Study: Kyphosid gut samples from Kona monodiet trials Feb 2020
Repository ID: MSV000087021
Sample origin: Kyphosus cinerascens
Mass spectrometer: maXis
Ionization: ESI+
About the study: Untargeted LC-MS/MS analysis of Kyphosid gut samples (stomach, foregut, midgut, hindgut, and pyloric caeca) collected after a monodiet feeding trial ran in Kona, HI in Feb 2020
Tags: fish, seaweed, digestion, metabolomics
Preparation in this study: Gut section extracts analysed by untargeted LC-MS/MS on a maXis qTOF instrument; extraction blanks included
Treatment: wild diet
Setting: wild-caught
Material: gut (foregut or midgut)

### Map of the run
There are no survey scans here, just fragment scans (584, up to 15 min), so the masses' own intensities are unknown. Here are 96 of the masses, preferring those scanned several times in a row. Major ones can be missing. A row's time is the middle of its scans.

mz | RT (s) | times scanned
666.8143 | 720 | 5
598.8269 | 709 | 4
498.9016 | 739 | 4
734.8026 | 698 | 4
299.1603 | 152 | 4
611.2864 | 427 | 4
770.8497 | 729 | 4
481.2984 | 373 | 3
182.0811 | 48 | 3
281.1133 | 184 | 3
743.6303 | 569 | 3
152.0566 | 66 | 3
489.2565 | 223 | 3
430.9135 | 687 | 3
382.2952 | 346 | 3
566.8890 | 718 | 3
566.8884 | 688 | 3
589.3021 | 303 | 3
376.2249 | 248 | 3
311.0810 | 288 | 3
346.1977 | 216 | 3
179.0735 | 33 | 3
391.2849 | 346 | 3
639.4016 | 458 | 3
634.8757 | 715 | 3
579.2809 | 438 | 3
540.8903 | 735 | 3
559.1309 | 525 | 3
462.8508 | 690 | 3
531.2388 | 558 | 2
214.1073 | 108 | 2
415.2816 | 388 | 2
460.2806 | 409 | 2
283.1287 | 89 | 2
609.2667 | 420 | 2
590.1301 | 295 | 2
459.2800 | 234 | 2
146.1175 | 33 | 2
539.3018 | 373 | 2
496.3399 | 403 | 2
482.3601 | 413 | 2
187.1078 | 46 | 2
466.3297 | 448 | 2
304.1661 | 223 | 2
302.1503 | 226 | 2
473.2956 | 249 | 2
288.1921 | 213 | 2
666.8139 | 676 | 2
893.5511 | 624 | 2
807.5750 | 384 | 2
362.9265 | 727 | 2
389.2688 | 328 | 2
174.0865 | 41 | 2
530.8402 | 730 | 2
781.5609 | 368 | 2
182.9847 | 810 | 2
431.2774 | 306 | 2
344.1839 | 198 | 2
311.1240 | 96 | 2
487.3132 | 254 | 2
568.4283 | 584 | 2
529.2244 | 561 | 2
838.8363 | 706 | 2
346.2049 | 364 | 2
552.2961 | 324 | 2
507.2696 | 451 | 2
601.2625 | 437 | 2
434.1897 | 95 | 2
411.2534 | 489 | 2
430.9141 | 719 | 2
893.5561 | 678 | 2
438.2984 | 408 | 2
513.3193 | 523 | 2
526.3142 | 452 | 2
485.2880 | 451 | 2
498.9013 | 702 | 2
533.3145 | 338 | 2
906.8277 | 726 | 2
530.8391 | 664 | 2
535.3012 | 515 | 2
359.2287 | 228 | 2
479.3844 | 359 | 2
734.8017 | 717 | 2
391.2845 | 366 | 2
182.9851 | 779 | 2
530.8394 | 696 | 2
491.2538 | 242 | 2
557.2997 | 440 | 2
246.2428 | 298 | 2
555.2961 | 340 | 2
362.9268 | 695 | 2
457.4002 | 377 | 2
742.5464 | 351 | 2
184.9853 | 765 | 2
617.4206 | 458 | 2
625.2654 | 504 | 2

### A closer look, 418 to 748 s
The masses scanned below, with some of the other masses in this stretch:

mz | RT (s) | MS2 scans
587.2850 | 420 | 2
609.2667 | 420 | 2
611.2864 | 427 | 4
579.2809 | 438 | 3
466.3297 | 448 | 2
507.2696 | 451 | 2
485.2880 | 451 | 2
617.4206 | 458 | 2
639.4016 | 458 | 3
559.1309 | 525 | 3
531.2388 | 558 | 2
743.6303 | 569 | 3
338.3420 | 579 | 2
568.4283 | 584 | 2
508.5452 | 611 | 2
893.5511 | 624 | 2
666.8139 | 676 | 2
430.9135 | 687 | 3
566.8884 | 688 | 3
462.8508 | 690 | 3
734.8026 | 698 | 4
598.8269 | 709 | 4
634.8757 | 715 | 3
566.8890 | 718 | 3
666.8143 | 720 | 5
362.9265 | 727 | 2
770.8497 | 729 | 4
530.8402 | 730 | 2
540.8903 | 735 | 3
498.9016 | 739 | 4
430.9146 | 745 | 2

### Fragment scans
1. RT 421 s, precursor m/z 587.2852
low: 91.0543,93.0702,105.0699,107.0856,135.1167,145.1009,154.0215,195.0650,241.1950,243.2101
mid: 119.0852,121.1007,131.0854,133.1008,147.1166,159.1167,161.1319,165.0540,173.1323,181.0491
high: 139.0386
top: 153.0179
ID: Ion formula C32H43O10+; adduct and structure open. (p = 0.92).
Fragment ions:
243.2101 = C18H27+
241.1950 = C18H25+
195.0650 = C10H11O4+
181.0491 = C9H9O4+
173.1323 = C13H17+
165.0540 = C9H9O3+
161.1319 = C12H17+
159.1167 = C12H15+
153.0179 = C7H5O4+
147.1166 = C11H15+
145.1009 = C11H13+
139.0386 = C7H7O3+
135.1167 = C10H15+
133.1008 = C10H13+
131.0854 = C10H11+
121.1007 = C9H13+
119.0852 = C9H11+
107.0856 = C8H11+
105.0699 = C8H9+
93.0702 = C7H9+
91.0543 = C7H7+

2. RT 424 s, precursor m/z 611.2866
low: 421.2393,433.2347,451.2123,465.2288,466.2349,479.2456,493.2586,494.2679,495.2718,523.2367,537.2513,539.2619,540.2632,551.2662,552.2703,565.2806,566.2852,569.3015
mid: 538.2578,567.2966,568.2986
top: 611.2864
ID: Likely formula C35H38N4O6 ([M+H]+, ion C35H39N4O6+). (p = 0.96). Likely class: Tetrapyrroles and derivatives.
Fragment ions:
611.2864 = precursor
567.2966 = C34H39N4O4+ (loss of CO2)
565.2806 = C34H37N4O4+ (loss of CH2O2)
551.2662 = C33H35N4O4+ (loss of C2H4O2)
538.2578 = C34H36NO5+ (loss of CH3N3O)
494.2679 = C33H36NO3+
465.2288 = C29H29N4O2+
433.2347 = C23H33N2O6+
421.2393 = C28H29N4+

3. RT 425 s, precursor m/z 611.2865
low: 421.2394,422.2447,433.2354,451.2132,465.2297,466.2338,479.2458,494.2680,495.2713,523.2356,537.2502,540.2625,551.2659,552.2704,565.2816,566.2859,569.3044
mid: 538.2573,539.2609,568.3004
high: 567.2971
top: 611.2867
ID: Likely formula C35H38N4O6 ([M+H]+, ion C35H39N4O6+). (p = 0.96). Likely class: Tetrapyrroles and derivatives.
Fragment ions:
611.2867 = precursor
567.2971 = C34H39N4O4+ (loss of CO2)
565.2816 = C34H37N4O4+ (loss of CH2O2)
551.2659 = C33H35N4O4+ (loss of C2H4O2)
537.2502 = C32H33N4O4+ (loss of C3H6O2)
494.2680 = C33H36NO3+
466.2338 = C26H32N3O5+
422.2447 = C25H32N3O3+
421.2394 = C28H29N4+

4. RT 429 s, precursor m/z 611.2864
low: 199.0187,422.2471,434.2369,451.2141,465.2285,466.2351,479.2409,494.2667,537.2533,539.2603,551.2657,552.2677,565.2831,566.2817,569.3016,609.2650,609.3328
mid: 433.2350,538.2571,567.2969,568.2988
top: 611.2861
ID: Likely formula C35H38N4O6 ([M+H]+, ion C35H39N4O6+). (p = 0.93). Likely class: Tetrapyrroles and derivatives.
Fragment ions:
611.2861 = precursor
567.2969 = C34H39N4O4+ (loss of CO2)
565.2831 = C34H37N4O4+ (loss of CH2O2)
551.2657 = C33H35N4O4+ (loss of C2H4O2)
465.2285 = C29H29N4O2+
433.2350 = C26H31N3O3+•
422.2471 = C30H32NO+

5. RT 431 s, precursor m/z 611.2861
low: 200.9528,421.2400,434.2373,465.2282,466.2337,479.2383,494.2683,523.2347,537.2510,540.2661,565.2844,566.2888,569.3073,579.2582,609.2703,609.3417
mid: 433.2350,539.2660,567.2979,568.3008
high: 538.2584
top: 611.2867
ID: Likely formula C35H38N4O6 ([M+H]+, ion C35H39N4O6+). (p = 0.93). Likely class: Tetrapyrroles and derivatives.
Fragment ions:
611.2867 = precursor
579.2582 = C34H35N4O5+ (loss of CH4O)
567.2979 = C34H39N4O4+ (loss of CO2)
566.2888 = C34H38N4O4+•
539.2660 = C32H35N4O4+ (loss of C3H4O2)
538.2584 = C34H36NO5+ (loss of CH3N3O)
523.2347 = C31H31N4O4+ (loss of C4H8O2)
494.2683 = C33H36NO3+
465.2282 = C29H29N4O2+
433.2350 = C26H31N3O3+•

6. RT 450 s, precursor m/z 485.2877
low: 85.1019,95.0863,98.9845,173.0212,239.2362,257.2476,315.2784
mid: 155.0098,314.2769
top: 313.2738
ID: LPG 16:0, C22H45O9P, [M+H]+ (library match). (lysophosphatidylglycerol).
Fragment ions:
313.2738 = C19H37O3+
257.2476 = C16H33O2+
239.2362 = C16H31O+
173.0212 = C3H10O6P+
155.0098 = C3H8O5P+

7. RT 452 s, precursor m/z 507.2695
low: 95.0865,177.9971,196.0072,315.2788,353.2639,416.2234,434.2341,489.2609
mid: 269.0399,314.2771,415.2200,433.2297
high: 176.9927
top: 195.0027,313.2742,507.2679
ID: Elutes with scan 6, and together they fit one molecule, C22H45O9P, as [M+H]+ there and [M+Na]+ here. [M+Na]+ of LPG 16:0, C22H45O9P. (p = 0.91).
Fragment ions:
507.2679 = precursor
313.2742 = C19H37O3+
269.0399 = C6H15NaO8P+
195.0027 = C3H9NaO6P+
176.9927 = C3H7NaO5P+

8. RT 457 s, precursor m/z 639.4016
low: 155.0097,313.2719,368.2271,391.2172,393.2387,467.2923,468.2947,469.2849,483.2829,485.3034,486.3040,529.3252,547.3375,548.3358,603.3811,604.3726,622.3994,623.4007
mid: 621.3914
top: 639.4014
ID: Likely formula C40H56O5 ([M+Na]+, ion C40H56NaO5+). (p = 0.97). Likely class: Prenol lipids.
Fragment ions:
639.4014 = precursor
622.3994 = C40H55NaO4+•
621.3914 = C40H54NaO4+ (loss of H2O)
547.3375 = C33H48NaO5+ (loss of C7H8)
467.2923 = C31H40NaO2+
393.2387 = C24H34NaO3+
Candidates for C40H56O5 [M+Na]+, with the chance of each:
Fucoxanthinol, CC(C=C=C1C(C)(C)CC(O)CC1(C)O)=CC=CC(C)=CC=CC=C(C)C=CC=C(C)C(=O)CC12OC1(C)CC(O)CC2(C)C, p=0.29
Allenicmytiloxanthin, CC(C=C=C1C(C)(C)CC(O)CC1(C)O)=CC=CC(C)=CC=CC=C(C)C=CC=C(C)C(O)=CC(=O)C1(C)CC(O)CC1(C)C, p=0.03
not listed, p=0.68

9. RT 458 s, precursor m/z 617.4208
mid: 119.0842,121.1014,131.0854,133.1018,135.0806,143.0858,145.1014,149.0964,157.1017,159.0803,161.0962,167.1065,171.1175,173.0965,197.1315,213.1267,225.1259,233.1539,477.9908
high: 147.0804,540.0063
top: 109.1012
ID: Elutes with scan 8, and the two masses fit one molecule, C40H56O5, as [M+Na]+ there and [M+H]+ here. So this ion is probably C40H57O5+.
Fragment ions:
233.1539 = C15H21O2+
213.1267 = C15H17O+
173.0965 = C12H13O+
171.1175 = C13H15+
167.1065 = C10H15O2+
161.0962 = C11H13O+
159.0803 = C11H11O+
157.1017 = C12H13+
149.0964 = C10H13O+
147.0804 = C10H11O+
145.1014 = C11H13+
143.0858 = C11H11+
135.0806 = C9H11O+
133.1018 = C10H13+
131.0854 = C10H11+
121.1014 = C9H13+
109.1012 = C8H13+
Candidates for C40H56O5 [M+H]+, with the chance of each:
Fucoxanthinol, CC(C=C=C1C(C)(C)CC(O)CC1(C)O)=CC=CC(C)=CC=CC=C(C)C=CC=C(C)C(=O)CC12OC1(C)CC(O)CC2(C)C, p=0.44
Allenicmytiloxanthin, CC(C=C=C1C(C)(C)CC(O)CC1(C)O)=CC=CC(C)=CC=CC=C(C)C=CC=C(C)C(O)=CC(=O)C1(C)CC(O)CC1(C)C, p=0.05
CC(C=CC=C(C)C=CC12OC1(C)CC(O)CC2(C)C)=CC=CC=C(C)C=CC=C(C=C=C1C(C)(C)CC(O)CC1(C)O)CO, p=0.05
not listed, p=0.46

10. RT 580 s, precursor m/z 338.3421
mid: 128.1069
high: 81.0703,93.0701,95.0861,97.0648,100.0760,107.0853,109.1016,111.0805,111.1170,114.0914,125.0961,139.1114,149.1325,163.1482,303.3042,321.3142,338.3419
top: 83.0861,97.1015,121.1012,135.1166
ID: Ion formula C22H44NO+; adduct and structure open. (p = 1.00). Likely class: Fatty Acyls.
Fragment ions:
338.3419 = precursor
321.3142 = C22H41O+ (loss of NH3)
303.3042 = C22H39+ (loss of H2O + NH3)
163.1482 = C12H19+
149.1325 = C11H17+
139.1114 = C9H15O+
135.1166 = C10H15+
128.1069 = C7H14NO+
125.0961 = C8H13O+
121.1012 = C9H13+
114.0914 = C6H12NO+
111.1170 = C8H15+
111.0805 = C7H11O+
109.1016 = C8H13+
107.0853 = C8H11+
100.0760 = C5H10NO+
97.1015 = C7H13+
97.0648 = C6H9O+
95.0861 = C7H11+
93.0701 = C7H9+
83.0861 = C6H11+
81.0703 = C6H9+

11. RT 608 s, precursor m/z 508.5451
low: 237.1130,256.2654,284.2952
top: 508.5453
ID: Ion formula C34H70NO+; adduct and structure open. (p = 0.98).
Fragment ions:
508.5453 = precursor
284.2952 = C18H38NO+
Candidates for C34H69NO [M+H]+, with the chance of each:
N-hexadecyloctadecanamide, CCCCCCCCCCCCCCCCCC(=O)NCCCCCCCCCCCCCCCC, p=0.23
N-octadecylhexadecanamide, CCCCCCCCCCCCCCCCCCNC(=O)CCCCCCCCCCCCCCC, p=0.17
N,N-dihexadecylacetamide, CCCCCCCCCCCCCCCCN(CCCCCCCCCCCCCCCC)C(C)=O, p=0.04
not listed, p=0.56

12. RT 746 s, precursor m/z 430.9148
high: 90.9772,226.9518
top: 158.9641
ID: Likely salt cluster ion. (p = 0.84)

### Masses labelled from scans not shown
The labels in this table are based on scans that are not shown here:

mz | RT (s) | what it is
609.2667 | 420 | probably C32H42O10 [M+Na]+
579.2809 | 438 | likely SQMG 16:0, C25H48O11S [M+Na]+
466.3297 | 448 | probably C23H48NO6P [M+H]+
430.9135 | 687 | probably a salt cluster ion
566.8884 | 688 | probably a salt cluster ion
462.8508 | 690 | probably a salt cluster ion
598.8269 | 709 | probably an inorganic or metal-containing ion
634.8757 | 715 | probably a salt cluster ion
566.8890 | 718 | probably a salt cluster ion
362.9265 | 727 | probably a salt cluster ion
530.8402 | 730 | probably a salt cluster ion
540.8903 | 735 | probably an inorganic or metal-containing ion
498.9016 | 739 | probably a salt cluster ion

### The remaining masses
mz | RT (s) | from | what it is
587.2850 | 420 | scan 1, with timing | probably [M+H]+ of the molecule that gives 609.2667 (C32H42O10)
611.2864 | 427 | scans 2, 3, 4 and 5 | probably C35H38N4O6 [M+H]+
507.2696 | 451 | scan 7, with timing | probably [M+Na]+ of the molecule that gives 485.2880 (putatively LPG 16:0)
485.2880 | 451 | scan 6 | putatively LPG 16:0, C22H45O9P [M+H]+
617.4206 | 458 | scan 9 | probably C40H56O5 [M+H]+
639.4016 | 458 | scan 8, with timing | probably [M+Na]+ of the molecule that gives 617.4206 (C40H56O5)
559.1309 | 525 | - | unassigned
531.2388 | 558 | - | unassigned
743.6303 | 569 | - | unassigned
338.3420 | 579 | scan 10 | C22H44NO+
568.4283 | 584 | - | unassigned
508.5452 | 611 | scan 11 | C34H70NO+
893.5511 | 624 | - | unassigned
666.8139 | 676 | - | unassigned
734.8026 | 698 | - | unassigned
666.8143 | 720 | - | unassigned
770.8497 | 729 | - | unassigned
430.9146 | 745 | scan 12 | probably a salt cluster ion

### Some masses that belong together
- At 420 s, 2 masses probably come from one molecule, C32H42O10: 609.2667 [M+Na]+ and 587.2850 [M+H]+.
- At 451 s, 2 masses probably come from one molecule, putatively LPG 16:0 (C22H45O9P): 485.2880 [M+H]+ and 507.2696 [M+Na]+.
- At 458 s, 2 masses probably come from one molecule, C40H56O5: 617.4206 [M+H]+ and 639.4016 [M+Na]+.